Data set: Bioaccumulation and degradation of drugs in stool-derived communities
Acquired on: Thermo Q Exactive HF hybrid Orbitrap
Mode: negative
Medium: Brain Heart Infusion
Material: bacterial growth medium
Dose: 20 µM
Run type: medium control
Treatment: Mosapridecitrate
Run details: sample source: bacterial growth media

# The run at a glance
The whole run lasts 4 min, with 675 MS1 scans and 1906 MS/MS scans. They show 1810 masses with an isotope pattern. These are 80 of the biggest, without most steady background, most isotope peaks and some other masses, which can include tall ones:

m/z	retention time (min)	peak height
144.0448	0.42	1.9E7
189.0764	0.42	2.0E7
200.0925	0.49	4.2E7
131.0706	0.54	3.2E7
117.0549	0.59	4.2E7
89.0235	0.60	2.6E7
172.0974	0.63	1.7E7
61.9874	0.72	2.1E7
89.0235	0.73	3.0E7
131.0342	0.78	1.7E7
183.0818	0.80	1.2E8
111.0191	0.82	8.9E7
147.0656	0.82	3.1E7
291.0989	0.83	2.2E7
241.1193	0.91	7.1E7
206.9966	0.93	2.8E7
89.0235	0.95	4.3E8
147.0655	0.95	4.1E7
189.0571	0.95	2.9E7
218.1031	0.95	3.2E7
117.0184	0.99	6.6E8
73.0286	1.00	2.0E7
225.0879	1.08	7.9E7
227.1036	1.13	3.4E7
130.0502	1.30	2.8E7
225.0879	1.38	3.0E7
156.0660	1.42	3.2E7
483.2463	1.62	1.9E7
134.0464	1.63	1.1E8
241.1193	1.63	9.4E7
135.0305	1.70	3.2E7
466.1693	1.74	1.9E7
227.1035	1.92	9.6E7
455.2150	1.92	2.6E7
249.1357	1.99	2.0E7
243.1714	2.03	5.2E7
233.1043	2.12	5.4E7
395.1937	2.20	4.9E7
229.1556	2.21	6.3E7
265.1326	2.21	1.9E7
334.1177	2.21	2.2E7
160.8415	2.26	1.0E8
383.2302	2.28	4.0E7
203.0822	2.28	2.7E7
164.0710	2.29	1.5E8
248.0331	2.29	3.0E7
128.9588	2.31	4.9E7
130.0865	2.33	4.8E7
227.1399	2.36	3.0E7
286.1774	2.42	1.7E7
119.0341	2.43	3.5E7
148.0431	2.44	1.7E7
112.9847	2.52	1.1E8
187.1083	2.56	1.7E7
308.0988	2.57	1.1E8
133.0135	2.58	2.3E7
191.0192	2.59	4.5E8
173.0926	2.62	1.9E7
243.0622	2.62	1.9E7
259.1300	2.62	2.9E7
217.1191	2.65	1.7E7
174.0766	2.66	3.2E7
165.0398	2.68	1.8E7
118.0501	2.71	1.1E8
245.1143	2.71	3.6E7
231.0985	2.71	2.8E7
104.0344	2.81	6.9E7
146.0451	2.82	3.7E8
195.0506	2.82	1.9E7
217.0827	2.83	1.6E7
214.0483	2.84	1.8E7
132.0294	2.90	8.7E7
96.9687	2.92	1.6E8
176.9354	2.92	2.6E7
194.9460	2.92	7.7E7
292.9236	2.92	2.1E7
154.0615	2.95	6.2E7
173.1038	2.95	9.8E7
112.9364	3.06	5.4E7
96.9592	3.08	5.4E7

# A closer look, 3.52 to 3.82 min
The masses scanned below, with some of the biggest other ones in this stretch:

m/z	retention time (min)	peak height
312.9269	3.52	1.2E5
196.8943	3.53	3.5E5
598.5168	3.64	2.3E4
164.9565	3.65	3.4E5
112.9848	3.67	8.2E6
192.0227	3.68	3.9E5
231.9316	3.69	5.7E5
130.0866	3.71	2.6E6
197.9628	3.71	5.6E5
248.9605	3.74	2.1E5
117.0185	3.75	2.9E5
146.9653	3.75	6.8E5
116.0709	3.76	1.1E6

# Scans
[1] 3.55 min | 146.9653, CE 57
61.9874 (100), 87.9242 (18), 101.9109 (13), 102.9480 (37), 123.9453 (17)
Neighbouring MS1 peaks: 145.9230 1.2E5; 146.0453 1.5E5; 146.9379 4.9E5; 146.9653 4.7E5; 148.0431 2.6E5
Reads as inorganic or metal-containing ion. A better scan would help confirm this. The spectrum may be mixed.

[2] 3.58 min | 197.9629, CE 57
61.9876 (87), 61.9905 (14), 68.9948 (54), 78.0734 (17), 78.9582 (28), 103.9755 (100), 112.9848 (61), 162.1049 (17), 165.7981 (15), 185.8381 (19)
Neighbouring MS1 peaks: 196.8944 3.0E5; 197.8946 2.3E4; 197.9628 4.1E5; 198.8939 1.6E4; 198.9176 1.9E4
Probably not a sample metabolite as such: salt cluster ion, C2NO5F3Na-.

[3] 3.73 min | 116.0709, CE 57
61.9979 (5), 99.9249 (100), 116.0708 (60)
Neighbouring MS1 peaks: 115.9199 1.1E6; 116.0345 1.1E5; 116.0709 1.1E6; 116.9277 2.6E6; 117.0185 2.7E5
The ion is C5H10NO2-. A better scan would help confirm this. The spectrum may be mixed.

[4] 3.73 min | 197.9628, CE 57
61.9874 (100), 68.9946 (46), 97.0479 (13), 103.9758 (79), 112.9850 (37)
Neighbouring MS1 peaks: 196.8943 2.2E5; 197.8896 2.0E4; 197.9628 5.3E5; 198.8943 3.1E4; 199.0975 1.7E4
Probably not a sample metabolite as such: salt cluster ion, C2NO5F3Na-.

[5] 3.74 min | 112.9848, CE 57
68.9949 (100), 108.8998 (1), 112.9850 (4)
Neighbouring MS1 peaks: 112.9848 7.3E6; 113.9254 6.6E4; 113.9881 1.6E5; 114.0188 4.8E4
[M-H]- of C2HF3O2; best candidate, uncertain: Trifluoroacetic acid, O=C(O)C(F)(F)F.
Structure candidates for C2HF3O2 [M-H]-, most likely first:
  Trifluoroacetic acid, O=C(O)C(F)(F)F, p=0.60
  other, p=0.40
Peak formulas, by exact mass:
  m/z 112.9850 C2F3O2- precursor
  m/z 68.9949 CF3- (loss of CO2)

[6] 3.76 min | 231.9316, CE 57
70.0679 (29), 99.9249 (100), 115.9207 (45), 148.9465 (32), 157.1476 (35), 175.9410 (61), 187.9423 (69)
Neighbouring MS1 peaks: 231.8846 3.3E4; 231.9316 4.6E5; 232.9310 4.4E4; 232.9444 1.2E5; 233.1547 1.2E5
Reads as inorganic or metal-containing ion.

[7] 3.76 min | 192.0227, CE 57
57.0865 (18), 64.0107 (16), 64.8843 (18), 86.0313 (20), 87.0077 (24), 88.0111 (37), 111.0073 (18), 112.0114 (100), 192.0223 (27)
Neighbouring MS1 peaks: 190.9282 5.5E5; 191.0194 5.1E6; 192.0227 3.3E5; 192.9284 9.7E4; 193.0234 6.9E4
The ion is C6H7O7-. The selected precursor is its M+1 isotope peak.

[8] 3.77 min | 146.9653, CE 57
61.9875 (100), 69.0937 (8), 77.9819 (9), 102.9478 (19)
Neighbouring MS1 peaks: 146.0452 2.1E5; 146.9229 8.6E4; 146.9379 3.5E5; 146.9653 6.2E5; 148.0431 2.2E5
Reads as inorganic or metal-containing ion. The spectrum may be mixed.

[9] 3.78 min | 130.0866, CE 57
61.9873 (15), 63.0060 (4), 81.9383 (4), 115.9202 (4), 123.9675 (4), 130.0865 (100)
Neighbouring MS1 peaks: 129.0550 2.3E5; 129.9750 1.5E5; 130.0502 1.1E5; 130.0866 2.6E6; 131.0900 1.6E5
Ion formula probably C6H12NO2-.

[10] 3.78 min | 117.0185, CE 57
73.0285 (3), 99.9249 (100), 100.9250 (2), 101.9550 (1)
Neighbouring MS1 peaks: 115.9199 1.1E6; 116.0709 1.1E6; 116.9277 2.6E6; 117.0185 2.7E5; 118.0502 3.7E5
The ion is C4H5O4-. The spectrum may be mixed.

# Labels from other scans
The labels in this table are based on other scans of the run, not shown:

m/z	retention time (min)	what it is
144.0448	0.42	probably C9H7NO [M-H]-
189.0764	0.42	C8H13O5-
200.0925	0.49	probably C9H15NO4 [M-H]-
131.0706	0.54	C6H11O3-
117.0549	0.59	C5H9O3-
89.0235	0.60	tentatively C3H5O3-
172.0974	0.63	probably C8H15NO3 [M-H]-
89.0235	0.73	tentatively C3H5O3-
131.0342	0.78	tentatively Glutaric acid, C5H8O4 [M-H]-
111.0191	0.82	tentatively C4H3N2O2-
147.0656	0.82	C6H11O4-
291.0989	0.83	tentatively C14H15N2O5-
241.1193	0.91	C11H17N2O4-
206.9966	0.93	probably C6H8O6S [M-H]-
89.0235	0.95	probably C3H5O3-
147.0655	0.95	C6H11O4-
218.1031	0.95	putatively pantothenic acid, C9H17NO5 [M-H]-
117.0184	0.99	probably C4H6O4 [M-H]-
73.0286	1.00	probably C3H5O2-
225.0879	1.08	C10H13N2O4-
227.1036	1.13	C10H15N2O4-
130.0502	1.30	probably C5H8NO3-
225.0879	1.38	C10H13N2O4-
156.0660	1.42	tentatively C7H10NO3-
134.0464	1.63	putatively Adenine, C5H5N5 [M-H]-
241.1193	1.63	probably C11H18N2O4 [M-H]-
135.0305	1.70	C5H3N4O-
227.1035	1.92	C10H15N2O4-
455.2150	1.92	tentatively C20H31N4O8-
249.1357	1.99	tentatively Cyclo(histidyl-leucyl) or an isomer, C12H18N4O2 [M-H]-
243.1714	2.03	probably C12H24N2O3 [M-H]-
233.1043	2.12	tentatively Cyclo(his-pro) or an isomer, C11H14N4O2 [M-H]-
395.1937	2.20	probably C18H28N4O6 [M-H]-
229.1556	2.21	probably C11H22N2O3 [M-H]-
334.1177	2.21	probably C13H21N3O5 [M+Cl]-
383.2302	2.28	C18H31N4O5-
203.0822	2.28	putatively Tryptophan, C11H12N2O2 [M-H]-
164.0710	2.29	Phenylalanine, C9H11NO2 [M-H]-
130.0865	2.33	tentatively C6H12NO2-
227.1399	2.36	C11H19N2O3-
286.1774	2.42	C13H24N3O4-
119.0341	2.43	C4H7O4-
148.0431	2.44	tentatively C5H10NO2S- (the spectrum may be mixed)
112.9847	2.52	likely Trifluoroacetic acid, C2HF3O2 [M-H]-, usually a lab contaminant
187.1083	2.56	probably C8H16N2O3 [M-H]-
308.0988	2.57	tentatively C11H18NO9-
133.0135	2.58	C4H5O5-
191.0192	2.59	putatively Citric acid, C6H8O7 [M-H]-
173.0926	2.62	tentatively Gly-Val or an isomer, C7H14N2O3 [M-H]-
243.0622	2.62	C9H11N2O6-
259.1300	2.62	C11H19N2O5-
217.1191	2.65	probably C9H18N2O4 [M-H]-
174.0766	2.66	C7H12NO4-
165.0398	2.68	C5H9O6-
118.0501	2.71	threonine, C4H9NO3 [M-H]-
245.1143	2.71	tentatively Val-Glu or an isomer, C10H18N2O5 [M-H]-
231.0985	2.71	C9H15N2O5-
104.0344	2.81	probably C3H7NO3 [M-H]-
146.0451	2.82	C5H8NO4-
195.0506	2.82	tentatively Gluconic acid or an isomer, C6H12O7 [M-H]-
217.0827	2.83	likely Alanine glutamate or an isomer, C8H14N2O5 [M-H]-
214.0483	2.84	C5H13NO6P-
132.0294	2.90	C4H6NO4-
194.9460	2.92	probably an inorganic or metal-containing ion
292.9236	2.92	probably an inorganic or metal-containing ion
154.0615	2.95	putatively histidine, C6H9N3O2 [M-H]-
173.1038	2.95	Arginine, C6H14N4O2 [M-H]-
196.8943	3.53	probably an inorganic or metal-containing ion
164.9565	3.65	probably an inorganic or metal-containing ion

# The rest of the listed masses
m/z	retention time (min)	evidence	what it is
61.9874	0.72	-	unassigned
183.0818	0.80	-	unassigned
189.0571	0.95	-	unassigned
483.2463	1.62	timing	probably [2M-H]- of the molecule that gives 241.1193 (C11H18N2O4)
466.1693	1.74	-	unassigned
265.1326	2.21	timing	probably [M+Cl]- of the molecule that gives 229.1556 (C11H22N2O3)
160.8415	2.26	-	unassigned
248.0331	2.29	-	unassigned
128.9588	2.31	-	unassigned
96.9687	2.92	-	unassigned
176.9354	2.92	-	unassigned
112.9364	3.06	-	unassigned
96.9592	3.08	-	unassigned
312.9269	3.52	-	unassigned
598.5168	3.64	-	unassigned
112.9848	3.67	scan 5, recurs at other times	tentatively Trifluoroacetic acid, C2HF3O2 [M-H]-, usually a lab contaminant (perhaps background, or a peak's tail)
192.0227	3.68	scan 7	perhaps an isotope peak of C6H7O7-
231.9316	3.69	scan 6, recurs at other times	probably an inorganic or metal-containing ion (perhaps background, or a peak's tail)
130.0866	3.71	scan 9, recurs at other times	tentatively C6H12NO2- (perhaps background, or a peak's tail)
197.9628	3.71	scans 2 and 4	probably a salt cluster ion
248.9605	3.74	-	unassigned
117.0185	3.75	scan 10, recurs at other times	probably C4H5O4- (the spectrum may be mixed) (perhaps background, or a peak's tail)
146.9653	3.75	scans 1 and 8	probably an inorganic or metal-containing ion
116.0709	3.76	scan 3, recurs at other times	probably C5H10NO2- (the spectrum may be mixed) (perhaps background, or a peak's tail)

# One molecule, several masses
- At 1.63 min, 2 masses probably come from one molecule, C11H18N2O4: 241.1193 [M-H]- and 483.2463 [2M-H]-.
- At 2.21 min, 2 masses probably come from one molecule, C11H22N2O3: 229.1556 [M-H]- and 265.1326 [M+Cl]-.